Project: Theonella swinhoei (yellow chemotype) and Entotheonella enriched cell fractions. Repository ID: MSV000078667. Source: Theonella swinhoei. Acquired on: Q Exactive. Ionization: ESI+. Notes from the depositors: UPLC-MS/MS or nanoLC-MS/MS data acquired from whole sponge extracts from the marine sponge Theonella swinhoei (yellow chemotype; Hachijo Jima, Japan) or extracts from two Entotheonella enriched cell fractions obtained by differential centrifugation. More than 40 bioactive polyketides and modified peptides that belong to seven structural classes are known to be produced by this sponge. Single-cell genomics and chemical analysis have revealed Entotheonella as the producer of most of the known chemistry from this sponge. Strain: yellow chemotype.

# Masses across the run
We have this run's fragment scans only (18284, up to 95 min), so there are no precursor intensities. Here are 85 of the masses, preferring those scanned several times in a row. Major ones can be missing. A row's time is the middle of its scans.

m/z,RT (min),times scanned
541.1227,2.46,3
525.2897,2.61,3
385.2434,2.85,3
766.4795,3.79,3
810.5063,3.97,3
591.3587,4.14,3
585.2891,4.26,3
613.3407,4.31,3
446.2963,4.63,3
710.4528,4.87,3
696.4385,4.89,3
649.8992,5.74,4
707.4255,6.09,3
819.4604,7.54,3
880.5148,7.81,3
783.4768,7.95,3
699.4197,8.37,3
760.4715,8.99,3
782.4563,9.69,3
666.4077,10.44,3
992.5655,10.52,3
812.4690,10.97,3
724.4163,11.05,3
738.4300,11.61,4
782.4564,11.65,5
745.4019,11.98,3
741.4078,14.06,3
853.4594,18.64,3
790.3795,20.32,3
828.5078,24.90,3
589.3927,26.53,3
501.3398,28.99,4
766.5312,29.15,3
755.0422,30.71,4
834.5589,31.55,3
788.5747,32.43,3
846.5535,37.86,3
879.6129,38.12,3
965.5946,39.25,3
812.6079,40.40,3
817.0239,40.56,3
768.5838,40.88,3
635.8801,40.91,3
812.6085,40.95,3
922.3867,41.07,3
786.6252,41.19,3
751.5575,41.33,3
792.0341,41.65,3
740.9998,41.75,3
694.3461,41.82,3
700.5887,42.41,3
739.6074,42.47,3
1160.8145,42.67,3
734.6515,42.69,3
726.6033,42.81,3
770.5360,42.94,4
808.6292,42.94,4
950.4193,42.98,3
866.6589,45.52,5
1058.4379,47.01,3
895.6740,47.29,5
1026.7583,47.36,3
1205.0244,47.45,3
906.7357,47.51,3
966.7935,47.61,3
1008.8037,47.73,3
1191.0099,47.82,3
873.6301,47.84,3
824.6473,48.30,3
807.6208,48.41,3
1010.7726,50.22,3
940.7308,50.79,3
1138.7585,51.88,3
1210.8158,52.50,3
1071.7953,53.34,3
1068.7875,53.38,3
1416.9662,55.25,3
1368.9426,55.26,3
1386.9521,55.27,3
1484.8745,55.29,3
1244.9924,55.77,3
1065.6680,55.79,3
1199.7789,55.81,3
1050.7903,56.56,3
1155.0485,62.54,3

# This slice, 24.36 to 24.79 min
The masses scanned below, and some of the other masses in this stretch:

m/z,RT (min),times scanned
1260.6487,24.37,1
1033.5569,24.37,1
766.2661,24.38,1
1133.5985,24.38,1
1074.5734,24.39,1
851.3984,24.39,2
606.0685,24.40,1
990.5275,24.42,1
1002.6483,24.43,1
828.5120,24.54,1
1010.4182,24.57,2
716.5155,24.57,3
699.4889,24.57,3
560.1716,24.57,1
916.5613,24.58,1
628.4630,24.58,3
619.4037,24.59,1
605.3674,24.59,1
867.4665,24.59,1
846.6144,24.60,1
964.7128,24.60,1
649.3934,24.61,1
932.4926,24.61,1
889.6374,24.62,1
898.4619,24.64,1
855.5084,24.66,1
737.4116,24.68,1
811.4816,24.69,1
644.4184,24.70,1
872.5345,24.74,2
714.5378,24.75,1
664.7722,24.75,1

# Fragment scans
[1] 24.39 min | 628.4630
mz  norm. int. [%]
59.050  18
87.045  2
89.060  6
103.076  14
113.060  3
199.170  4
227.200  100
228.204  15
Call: Likely formula C31H62O11 ([M+NH4]+, ion C31H66NO11+). (p = 0.97).
Possible structures for C31H62O11 [M+NH4]+ (probability):
- CCCCCCCCCCCC(=O)OCCOCCOCCOCCOCCOCCOCCOCCOCCOC: 59%
- none of these: 41%
Peak formulas, by exact mass:
- 227.200 C14H27O2+
- 199.170 C12H23O2+
- 103.076 C5H11O2+
- 89.060 C4H9O2+
- 59.050 C3H7O+

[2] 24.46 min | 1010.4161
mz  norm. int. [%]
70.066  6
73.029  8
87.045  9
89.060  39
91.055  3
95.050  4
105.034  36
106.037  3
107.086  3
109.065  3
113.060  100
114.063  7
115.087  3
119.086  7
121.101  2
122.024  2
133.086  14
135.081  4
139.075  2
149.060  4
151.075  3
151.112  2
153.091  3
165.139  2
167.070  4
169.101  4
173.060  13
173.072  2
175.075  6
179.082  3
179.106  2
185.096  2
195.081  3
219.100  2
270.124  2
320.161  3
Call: Fragments with one fitting formula: 89.060 C4H9O2+, 87.045 C4H7O2+, 73.029 C3H5O2+, 70.066 C4H8N+. No formula scored well. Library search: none.

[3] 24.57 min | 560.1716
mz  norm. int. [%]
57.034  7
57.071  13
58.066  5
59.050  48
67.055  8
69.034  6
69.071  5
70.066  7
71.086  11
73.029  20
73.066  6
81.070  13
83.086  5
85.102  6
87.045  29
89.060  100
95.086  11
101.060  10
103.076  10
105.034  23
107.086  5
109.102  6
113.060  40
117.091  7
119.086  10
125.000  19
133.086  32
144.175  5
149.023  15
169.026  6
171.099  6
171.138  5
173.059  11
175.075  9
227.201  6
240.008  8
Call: Fragments with one fitting formula: 89.060 C4H9O2+, 87.045 C4H7O2+, 85.102 C6H13+, 81.070 C6H9+, 73.029 C3H5O2+, 71.086 C5H11+, 70.066 C4H8N+, 69.071 C5H9+, 67.055 C5H7+, 59.050 C3H7O+, 58.066 C3H8N+, 57.071 C4H9+, 57.034 C3H5O+. Formula candidates: C34H26NO7+ 0.16. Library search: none.

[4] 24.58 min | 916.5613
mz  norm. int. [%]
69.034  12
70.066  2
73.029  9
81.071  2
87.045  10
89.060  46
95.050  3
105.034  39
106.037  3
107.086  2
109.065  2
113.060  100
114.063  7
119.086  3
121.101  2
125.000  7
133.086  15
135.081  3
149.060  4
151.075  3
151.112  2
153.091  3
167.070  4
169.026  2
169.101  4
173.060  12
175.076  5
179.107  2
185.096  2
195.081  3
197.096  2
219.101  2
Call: Fragments with one fitting formula: 89.060 C4H9O2+, 87.045 C4H7O2+, 73.029 C3H5O2+. No formula scored well. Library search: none.

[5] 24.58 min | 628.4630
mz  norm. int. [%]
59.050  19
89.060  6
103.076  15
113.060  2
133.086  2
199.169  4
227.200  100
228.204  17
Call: Likely formula C31H62O11 ([M+NH4]+, ion C31H66NO11+). (p = 0.97).
Possible structures for C31H62O11 [M+NH4]+ (probability):
- CCCCCCCCCCCC(=O)OCCOCCOCCOCCOCCOCCOCCOCCOCCOC: 59%
- none of these: 41%
Peak formulas, by exact mass:
- 227.200 C14H27O2+
- 199.169 C12H23O2+
- 103.076 C5H11O2+
- 89.060 C4H9O2+
- 59.050 C3H7O+

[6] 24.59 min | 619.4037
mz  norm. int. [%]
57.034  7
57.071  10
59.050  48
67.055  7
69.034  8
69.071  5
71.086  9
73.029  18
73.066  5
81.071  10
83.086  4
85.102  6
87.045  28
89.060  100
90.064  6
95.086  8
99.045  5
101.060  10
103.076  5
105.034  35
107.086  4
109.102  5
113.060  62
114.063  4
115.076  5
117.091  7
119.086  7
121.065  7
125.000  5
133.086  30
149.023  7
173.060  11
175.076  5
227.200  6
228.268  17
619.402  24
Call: Fragments with one fitting formula: 89.060 C4H9O2+, 87.045 C4H7O2+, 85.102 C6H13+, 81.071 C6H9+, 73.029 C3H5O2+, 71.086 C5H11+, 67.055 C5H7+, 59.050 C3H7O+, 57.071 C4H9+, 57.034 C3H5O+. Formula candidates: C32H59O11+ 0.22. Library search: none.

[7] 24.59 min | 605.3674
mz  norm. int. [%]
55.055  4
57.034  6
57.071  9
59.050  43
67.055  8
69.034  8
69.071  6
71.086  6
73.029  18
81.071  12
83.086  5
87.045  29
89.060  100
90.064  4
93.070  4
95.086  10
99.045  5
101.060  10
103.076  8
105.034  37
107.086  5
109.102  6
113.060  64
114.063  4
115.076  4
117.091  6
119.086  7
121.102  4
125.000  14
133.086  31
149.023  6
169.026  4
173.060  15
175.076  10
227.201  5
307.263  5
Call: Fragments with one fitting formula: 89.060 C4H9O2+, 87.045 C4H7O2+, 83.086 C6H11+, 81.071 C6H9+, 73.029 C3H5O2+, 71.086 C5H11+, 69.071 C5H9+, 67.055 C5H7+, 59.050 C3H7O+, 57.071 C4H9+, 57.034 C3H5O+. Formula candidates: C34H53O9+ 0.17. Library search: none.

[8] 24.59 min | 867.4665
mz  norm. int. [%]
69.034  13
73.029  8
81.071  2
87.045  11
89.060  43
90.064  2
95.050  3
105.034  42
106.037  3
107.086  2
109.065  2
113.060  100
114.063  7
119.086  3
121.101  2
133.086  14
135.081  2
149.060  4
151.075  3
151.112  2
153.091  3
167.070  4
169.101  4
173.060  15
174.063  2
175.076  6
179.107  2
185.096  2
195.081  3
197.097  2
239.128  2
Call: Fragments with one fitting formula: 89.060 C4H9O2+, 87.045 C4H7O2+, 73.029 C3H5O2+. No formula scored well. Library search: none.

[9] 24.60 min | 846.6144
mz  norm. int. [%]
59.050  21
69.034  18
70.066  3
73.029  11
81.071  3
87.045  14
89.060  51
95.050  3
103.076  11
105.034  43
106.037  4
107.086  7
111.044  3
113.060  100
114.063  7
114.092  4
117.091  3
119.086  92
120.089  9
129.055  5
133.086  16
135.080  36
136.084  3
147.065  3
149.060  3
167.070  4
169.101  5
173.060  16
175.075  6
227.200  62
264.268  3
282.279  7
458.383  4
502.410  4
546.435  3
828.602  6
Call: Fragments with one fitting formula: 89.060 C4H9O2+, 87.045 C4H7O2+, 73.029 C3H5O2+, 59.050 C3H7O+. No formula scored well. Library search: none.

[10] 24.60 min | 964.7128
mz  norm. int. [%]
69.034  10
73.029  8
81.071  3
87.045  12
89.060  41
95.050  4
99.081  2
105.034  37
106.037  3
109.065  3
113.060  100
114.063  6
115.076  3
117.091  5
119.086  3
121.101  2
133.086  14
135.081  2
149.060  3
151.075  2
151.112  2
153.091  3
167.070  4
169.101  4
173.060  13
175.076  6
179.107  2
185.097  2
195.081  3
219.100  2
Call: Fragments with one fitting formula: 89.060 C4H9O2+, 87.045 C4H7O2+, 73.029 C3H5O2+. No formula scored well. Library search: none.

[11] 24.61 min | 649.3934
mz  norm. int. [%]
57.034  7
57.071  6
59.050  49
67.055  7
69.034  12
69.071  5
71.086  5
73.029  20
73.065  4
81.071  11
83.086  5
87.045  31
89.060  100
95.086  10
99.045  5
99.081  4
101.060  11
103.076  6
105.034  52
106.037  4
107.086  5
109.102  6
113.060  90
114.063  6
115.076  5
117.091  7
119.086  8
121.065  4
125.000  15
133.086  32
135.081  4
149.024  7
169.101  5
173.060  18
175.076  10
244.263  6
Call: [M+K]+ of C31H62O11; a weak lead is CCCCCCCCCCCC(=O)OCCOCCOCCOCCOCCOCCOCCOCCOCCOC or something close to it. Another ion of the same compound would help confirm this. (p = 0.53).
Peak formulas, by exact mass:
- 175.076 C11H11O2+
- 135.081 C9H11O+
- 125.000 C4H6KO2+
- 121.065 C8H9O+
- 119.086 C9H11+
- 117.091 C6H13O2+
- 115.076 C6H11O2+
- 113.060 C6H9O2+
- 109.102 C8H13+
- 107.086 C8H11+
- 105.034 C7H5O+
- 103.076 C5H11O2+
- 101.060 C5H9O2+
- 99.081 C6H11O+
- 99.045 C5H7O2+
- 95.086 C7H11+
- 89.060 C4H9O2+
- 87.045 C4H7O2+
- 83.086 C6H11+
- 81.071 C6H9+
- 73.065 C4H9O+
- 73.029 C3H5O2+
- 71.086 C5H11+
- 69.071 C5H9+
- 69.034 C4H5O+
- 67.055 C5H7+
- 59.050 C3H7O+
- 57.071 C4H9+
- 57.034 C3H5O+

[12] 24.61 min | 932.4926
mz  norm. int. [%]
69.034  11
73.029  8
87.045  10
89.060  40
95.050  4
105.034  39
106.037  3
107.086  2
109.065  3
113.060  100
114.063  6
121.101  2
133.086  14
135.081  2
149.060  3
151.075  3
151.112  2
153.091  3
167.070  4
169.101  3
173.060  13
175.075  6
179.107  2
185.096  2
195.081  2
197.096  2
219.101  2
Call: Fragments with one fitting formula: 89.060 C4H9O2+, 87.045 C4H7O2+, 73.029 C3H5O2+. No formula scored well. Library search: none.

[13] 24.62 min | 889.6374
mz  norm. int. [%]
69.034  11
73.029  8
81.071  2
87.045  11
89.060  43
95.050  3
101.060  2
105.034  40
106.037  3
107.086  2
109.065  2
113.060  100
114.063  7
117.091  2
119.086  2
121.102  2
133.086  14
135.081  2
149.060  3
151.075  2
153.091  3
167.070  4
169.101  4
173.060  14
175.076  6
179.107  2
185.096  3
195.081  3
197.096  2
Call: Fragments with one fitting formula: 89.060 C4H9O2+, 87.045 C4H7O2+, 73.029 C3H5O2+. No formula scored well. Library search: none.

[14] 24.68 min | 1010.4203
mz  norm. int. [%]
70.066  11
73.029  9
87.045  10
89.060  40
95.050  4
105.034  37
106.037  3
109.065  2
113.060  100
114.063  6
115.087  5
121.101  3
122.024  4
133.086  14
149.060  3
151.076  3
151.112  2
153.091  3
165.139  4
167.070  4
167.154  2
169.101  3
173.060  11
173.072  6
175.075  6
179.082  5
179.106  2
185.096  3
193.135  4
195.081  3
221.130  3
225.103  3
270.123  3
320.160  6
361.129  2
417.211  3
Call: Fragments with one fitting formula: 115.087 C5H11N2O+, 89.060 C4H9O2+, 87.045 C4H7O2+, 73.029 C3H5O2+, 70.066 C4H8N+. No formula scored well. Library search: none.

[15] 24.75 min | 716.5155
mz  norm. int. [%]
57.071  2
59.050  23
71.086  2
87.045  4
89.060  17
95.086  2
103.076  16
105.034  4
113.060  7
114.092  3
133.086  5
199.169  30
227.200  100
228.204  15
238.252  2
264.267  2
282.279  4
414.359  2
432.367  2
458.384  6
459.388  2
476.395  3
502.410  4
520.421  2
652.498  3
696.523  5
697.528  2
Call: [M+NH4]+ of C35H70O13; a weak lead is CCCCCCCCCCCC(=O)OCCOCCOCCOCCOCCOCCOCCOCCOCCOCCOCCOC or something close to it. (p = 0.60).
Peak formulas, by exact mass:
- 227.200 C14H27O2+
- 199.169 C12H23O2+
- 113.060 C6H9O2+
- 103.076 C5H11O2+
- 89.060 C4H9O2+
- 59.050 C3H7O+

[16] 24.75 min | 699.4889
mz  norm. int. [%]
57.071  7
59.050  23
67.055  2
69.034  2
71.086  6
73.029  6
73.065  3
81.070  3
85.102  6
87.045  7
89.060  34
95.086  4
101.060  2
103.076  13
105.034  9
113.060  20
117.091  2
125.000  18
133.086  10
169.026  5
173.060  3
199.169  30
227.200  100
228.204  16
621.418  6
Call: [M+H]+ of C35H70O13; a weak lead is CCCCCCCCCCCC(=O)OCCOCCOCCOCCOCCOCCOCCOCCOCCOCCOCCOC or something close to it. (p = 0.65).
Peak formulas, by exact mass:
- 621.418 C32H61O11+
- 227.200 C14H27O2+
- 199.169 C12H23O2+
- 113.060 C6H9O2+
- 105.034 C7H5O+
- 103.076 C5H11O2+
- 89.060 C4H9O2+
- 87.045 C4H7O2+
- 85.102 C6H13+
- 73.029 C3H5O2+
- 71.086 C5H11+
- 59.050 C3H7O+
- 57.071 C4H9+

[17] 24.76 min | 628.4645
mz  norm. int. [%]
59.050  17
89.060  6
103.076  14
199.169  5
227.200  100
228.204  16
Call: Likely formula C31H62O11 ([M+NH4]+, ion C31H66NO11+). (p = 0.97).
Possible structures for C31H62O11 [M+NH4]+ (probability):
- CCCCCCCCCCCC(=O)OCCOCCOCCOCCOCCOCCOCCOCCOCCOC: 59%
- none of these: 41%
Peak formulas, by exact mass:
- 227.200 C14H27O2+
- 199.169 C12H23O2+
- 103.076 C5H11O2+
- 89.060 C4H9O2+
- 59.050 C3H7O+

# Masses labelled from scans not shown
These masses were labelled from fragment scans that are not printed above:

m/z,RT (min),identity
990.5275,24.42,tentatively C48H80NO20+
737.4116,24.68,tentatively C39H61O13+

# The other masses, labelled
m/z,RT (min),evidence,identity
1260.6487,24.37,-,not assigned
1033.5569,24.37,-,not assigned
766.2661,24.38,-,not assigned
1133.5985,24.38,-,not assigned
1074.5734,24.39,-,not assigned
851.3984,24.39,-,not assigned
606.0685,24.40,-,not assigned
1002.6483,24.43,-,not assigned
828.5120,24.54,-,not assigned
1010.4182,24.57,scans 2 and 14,not assigned
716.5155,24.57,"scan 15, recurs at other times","tentatively CCCCCCCCCCCC(=O)OCCOCCOCCOCCOCCOCCOCCOCCOCCOCCOCCOC or an isomer, C35H70O13 [M+NH4]+, usually a lab contaminant (perhaps background, or a peak's tail)"
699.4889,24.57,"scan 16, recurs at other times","tentatively CCCCCCCCCCCC(=O)OCCOCCOCCOCCOCCOCCOCCOCCOCCOCCOCCOC or an isomer, C35H70O13 [M+H]+, usually a lab contaminant (perhaps background, or a peak's tail)"
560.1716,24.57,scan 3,not assigned
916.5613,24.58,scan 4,not assigned
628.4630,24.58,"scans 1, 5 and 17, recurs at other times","probably C31H62O11 [M+NH4]+ (perhaps background, or a peak's tail)"
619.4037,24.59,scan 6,not assigned
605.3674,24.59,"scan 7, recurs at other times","not assigned (perhaps background, or a peak's tail)"
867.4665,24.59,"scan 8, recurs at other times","not assigned (perhaps background, or a peak's tail)"
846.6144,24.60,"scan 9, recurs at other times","not assigned (perhaps background, or a peak's tail)"
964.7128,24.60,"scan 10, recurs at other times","not assigned (perhaps background, or a peak's tail)"
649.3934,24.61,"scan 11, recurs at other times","tentatively CCCCCCCCCCCC(=O)OCCOCCOCCOCCOCCOCCOCCOCCOCCOC or an isomer, C31H62O11 [M+K]+, usually a lab contaminant (perhaps background, or a peak's tail)"
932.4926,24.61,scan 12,not assigned
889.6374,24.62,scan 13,not assigned
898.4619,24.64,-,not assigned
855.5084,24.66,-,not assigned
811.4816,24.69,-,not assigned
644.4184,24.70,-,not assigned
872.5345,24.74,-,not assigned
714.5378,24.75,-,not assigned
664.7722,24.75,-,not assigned